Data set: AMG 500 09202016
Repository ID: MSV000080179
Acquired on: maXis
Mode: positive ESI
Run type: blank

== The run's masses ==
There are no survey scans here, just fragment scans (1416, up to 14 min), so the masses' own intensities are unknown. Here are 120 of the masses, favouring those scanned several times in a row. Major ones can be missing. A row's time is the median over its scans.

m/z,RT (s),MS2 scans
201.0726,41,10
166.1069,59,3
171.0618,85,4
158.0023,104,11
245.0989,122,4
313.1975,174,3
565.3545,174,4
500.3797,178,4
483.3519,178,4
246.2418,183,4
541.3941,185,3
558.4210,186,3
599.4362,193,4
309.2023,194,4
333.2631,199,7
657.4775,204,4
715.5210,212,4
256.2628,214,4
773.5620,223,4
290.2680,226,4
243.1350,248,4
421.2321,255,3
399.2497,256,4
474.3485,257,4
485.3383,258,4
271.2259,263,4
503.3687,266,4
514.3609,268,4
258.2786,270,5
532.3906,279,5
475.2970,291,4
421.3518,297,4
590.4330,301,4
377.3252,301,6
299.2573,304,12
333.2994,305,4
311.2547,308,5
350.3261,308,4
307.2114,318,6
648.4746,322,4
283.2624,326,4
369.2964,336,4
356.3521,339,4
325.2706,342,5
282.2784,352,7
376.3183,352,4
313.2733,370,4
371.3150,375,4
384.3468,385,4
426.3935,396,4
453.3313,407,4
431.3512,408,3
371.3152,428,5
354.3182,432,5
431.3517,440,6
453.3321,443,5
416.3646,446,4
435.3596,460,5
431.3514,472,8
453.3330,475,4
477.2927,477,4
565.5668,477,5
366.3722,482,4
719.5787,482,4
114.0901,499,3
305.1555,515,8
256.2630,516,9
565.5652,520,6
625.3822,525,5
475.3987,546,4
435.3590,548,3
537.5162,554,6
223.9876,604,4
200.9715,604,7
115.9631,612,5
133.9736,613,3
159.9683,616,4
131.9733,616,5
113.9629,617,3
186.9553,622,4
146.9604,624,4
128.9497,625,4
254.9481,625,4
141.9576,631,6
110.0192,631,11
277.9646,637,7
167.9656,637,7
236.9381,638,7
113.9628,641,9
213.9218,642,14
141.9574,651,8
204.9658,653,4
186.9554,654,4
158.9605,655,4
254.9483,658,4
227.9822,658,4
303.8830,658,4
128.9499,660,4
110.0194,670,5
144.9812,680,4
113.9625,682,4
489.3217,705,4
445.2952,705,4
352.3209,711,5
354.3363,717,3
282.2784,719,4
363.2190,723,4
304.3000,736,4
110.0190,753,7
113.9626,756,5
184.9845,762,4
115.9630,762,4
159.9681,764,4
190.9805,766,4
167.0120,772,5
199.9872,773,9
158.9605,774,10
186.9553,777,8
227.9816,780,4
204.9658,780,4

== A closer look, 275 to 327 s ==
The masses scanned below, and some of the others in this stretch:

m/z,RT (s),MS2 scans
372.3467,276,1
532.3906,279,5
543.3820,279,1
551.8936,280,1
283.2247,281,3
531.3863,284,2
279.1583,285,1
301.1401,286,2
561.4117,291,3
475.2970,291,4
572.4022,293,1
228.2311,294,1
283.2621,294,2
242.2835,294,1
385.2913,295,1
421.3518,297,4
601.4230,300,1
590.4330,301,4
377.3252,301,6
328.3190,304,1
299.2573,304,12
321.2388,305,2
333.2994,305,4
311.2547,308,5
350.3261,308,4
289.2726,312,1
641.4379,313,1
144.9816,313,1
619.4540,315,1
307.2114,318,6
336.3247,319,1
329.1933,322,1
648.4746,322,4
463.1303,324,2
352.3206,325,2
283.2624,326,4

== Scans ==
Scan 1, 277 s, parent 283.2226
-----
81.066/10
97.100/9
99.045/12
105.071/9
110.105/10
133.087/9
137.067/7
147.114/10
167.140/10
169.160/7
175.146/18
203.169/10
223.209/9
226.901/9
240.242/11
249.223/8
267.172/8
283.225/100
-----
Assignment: No annotation.

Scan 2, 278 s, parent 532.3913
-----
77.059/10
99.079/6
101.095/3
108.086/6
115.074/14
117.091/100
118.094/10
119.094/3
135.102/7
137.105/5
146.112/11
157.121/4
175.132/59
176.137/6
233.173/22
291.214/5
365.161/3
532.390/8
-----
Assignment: By mass alone: 135.102 C6H15O3+, 77.059 C3H9O2+.

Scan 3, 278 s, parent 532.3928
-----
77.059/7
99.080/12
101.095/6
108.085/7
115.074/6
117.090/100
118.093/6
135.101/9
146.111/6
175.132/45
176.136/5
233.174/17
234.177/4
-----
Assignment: By mass alone: 135.101 C6H15O3+, 77.059 C3H9O2+.

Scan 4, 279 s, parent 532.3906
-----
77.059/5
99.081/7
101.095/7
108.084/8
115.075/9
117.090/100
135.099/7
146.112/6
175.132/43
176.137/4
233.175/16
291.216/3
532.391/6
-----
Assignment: By mass alone: 99.081 C6H11O+, 77.059 C3H9O2+.

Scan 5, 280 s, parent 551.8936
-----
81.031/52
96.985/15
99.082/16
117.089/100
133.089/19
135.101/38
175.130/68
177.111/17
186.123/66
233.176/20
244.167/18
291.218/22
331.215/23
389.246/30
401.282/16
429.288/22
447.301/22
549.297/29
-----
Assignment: By mass alone: 135.101 C6H15O3+.

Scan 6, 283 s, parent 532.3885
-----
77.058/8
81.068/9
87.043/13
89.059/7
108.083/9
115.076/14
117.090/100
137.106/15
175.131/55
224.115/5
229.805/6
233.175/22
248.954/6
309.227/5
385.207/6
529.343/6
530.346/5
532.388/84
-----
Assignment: By mass alone: 115.076 C6H11O2+, 89.059 C4H9O2+.

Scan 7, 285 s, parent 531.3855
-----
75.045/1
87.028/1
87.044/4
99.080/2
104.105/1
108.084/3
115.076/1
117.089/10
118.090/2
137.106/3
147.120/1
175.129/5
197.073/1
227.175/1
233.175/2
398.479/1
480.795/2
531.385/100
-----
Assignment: By mass alone: 137.106 C8H13N2+, 115.076 C6H11O2+, 87.044 C4H7O2+.

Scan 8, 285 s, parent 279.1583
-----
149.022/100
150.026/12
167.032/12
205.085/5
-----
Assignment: Composition C16H23O4+; not identified further. This scan alone may not settle the call.

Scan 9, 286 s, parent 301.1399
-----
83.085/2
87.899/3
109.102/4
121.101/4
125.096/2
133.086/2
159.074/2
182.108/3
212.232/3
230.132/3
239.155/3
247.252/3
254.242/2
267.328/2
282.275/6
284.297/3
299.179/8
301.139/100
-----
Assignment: Ion formula probably C16H22NaO4+. This scan alone may not settle the call.

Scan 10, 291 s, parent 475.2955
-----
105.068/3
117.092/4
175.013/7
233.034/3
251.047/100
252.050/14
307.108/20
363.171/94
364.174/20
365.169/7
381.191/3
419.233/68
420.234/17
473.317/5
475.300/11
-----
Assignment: Likely formula C28H43O4P ([M+H]+, ion C28H44O4P+). Confidence 0.86. Likely class: Organic phosphoric acids and derivatives.
Annotated peaks:
m/z 475.300 precursor
m/z 419.233 C24H36O4P+
m/z 363.171 C20H28O4P+
m/z 307.108 C16H20O4P+
m/z 251.047 C12H12O4P+

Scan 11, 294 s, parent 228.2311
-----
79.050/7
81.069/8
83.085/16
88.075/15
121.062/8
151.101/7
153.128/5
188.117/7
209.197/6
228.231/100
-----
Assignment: [M+H]+ of C14H29NO; a weak lead is Tetradecanamide, CCCCCCCCCCCCCC(N)=O or something close to it.

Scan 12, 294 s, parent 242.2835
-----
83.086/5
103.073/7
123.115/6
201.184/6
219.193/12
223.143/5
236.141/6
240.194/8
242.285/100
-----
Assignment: Ion formula probably C16H36N+.

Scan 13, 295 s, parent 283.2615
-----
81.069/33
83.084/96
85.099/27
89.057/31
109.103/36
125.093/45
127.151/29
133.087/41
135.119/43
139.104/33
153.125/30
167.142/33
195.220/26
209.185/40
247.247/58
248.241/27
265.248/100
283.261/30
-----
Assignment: Ion formula probably C18H35O2+. Much of the strong signal is not assigned to this ion.

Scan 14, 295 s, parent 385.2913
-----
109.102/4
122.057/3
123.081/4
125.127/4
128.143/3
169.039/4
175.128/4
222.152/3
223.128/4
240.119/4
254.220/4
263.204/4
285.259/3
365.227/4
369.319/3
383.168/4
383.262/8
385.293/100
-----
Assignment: Composition C20H42NaO5+; not identified further. Another ion of the same compound would help confirm this.

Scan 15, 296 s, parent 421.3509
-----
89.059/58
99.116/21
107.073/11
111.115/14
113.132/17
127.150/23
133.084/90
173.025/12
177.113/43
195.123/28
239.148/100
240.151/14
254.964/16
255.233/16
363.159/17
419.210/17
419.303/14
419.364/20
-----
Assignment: Likely formula C23H48O6 ([M+H]+, ion C23H49O6+).

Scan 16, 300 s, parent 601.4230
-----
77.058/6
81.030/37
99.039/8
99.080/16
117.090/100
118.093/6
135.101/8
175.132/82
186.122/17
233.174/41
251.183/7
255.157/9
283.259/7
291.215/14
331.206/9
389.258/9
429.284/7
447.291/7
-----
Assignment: By mass alone: 135.101 C6H15O3+.

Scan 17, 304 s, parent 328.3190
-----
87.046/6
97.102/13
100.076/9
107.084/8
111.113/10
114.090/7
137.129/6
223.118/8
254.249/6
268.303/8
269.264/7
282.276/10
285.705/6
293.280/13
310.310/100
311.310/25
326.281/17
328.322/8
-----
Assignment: Ion formula probably C20H42NO2+. Confidence 0.83.
Annotated peaks:
m/z 328.322 precursor
m/z 310.310 C20H40NO+
m/z 254.249 C16H32NO+
m/z 114.090 C6H12NO+
m/z 100.076 C5H10NO+
m/z 97.102 C7H13+

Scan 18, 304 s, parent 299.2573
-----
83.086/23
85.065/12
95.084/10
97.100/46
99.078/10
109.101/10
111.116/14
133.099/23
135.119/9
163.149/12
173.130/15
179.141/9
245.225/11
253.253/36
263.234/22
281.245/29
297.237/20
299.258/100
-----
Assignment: Composition C18H35O3+; not identified further. Confidence 1.00. Likely class: Fatty Acyls.
Annotated peaks:
m/z 299.258 precursor
m/z 281.245 C18H33O2+
m/z 253.253 C17H33O+
m/z 245.225 C18H29+
m/z 163.149 C12H19+
m/z 111.116 C8H15+
m/z 109.101 C8H13+
m/z 97.100 C7H13+
m/z 85.065 C5H9O+
m/z 83.086 C6H11+
Structure candidates for C18H34O3 [M+H]+, most likely first:
FA 18:1+1O, CCCCCCCCC1OC1CCCCCCCC(=O)O, p=10%
other, p=90%

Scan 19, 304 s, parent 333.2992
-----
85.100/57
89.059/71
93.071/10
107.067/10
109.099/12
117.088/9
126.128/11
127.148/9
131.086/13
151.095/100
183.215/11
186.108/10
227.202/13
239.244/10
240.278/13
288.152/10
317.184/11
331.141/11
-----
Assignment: Likely formula C19H40O4 ([M+H]+, ion C19H41O4+). Confidence 0.97.
Annotated peaks:
m/z 151.095 C6H15O4+
m/z 127.148 C9H19+
m/z 85.100 C6H13+
Structure candidates for C19H40O4 [M+H]+, most likely first:
2-[2-(2-tridecoxyethoxy)ethoxy]ethanol, CCCCCCCCCCCCCOCCOCCOCCO, p=44%
2-[2-[2-(2-pentyloctoxy)ethoxy]ethoxy]ethanol, CCCCCCC(CCCCC)COCCOCCOCCO, p=3%
2-[2-(2-tridecan-2-yloxyethoxy)ethoxy]ethanol, CCCCCCCCCCCC(C)OCCOCCOCCO, p=3%
2-[2-(2-tridecan-6-yloxyethoxy)ethoxy]ethanol, CCCCCCCC(CCCCC)OCCOCCOCCO, p=3%
2-[2-(2-tridecan-5-yloxyethoxy)ethoxy]ethanol, CCCCCCCCC(CCCC)OCCOCCOCCO, p=3%
other, p=44%

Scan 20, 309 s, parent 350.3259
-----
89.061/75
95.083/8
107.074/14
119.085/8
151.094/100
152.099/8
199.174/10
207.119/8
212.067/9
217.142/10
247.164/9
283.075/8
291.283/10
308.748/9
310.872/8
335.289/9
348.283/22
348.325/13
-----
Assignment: Elutes with scan 19, and the two masses fit one molecule, C19H40O4, as [M+H]+ there and [M+NH4]+ here. So this ion is probably C19H44NO4+.

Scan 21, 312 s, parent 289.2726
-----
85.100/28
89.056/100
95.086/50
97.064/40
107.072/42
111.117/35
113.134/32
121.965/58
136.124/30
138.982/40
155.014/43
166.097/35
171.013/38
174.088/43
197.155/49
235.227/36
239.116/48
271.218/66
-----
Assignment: Ion formula probably C17H37O3+. This scan alone may not settle the call. Much of the strong signal is not assigned to this ion.

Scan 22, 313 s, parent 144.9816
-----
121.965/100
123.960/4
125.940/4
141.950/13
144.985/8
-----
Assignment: Likely formula C2H6ClO3P ([M+H]+, ion C2H7ClO3P+). Much of the strong signal is not assigned to this ion.

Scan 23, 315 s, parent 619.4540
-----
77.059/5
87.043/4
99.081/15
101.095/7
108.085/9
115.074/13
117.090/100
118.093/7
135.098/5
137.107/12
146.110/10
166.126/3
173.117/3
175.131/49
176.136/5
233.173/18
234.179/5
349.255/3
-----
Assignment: By mass alone: 137.107 C8H13N2+, 99.081 C6H11O+, 77.059 C3H9O2+.

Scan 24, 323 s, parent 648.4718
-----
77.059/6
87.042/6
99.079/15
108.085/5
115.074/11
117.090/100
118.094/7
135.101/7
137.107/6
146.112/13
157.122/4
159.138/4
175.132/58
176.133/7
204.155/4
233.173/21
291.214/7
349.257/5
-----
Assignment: By mass alone: 137.107 C8H13N2+, 135.101 C6H15O3+, 77.059 C3H9O2+.

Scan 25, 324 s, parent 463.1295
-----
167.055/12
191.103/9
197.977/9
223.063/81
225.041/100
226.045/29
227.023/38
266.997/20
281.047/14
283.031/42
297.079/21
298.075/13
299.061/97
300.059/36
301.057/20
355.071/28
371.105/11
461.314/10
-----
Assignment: Likely siloxane background ion. Confidence 0.92.

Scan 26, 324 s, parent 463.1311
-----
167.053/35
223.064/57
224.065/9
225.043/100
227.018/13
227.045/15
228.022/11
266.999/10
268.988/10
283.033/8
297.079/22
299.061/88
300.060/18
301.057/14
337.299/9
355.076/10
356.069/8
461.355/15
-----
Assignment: Likely siloxane background ion. Confidence 0.92.

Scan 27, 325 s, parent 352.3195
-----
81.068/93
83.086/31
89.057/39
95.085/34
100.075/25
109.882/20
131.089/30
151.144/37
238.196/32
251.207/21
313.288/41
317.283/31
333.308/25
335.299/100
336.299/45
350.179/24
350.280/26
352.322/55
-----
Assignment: Ion formula probably C22H42NO2+. This scan alone may not settle the call. Much of the strong signal is not assigned to this ion.

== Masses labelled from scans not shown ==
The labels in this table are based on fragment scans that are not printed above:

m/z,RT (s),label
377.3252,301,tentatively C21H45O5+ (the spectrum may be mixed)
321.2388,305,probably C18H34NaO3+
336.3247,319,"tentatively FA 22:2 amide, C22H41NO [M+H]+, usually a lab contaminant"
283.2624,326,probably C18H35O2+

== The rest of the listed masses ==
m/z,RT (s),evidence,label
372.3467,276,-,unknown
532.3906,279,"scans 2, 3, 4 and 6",unknown
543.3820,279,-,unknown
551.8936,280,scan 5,unknown
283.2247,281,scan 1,unknown
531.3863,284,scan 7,unknown
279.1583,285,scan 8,probably C16H23O4+
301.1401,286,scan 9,tentatively C16H22NaO4+
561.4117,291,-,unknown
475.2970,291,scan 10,probably C28H43O4P [M+H]+
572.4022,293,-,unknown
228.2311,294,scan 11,"tentatively Tetradecanamide or an isomer, C14H29NO [M+H]+, usually a lab contaminant"
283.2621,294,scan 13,tentatively C18H35O2+ (the spectrum may be mixed)
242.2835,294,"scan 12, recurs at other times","tentatively C16H36N+ (perhaps background, or a peak's tail)"
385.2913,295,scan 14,probably C20H42NaO5+
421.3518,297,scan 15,probably C23H48O6 [M+H]+
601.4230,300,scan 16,unknown
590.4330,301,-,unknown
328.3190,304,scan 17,tentatively C20H42NO2+
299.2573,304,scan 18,C18H35O3+
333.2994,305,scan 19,probably C19H40O4 [M+H]+
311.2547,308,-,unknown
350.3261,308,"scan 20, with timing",probably [M+NH4]+ of the molecule that gives 333.2994 (C19H40O4)
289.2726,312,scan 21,tentatively C17H37O3+ (the spectrum may be mixed)
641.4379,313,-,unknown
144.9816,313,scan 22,probably C2H6ClO3P [M+H]+ (the spectrum may be mixed)
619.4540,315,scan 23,unknown
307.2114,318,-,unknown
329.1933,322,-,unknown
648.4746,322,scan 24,unknown
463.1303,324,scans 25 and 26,probably a siloxane background ion
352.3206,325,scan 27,tentatively C22H42NO2+ (the spectrum may be mixed)

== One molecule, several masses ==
- At 305 s, 2 masses probably come from one molecule, C19H40O4: 333.2994 [M+H]+ and 350.3261 [M+NH4]+.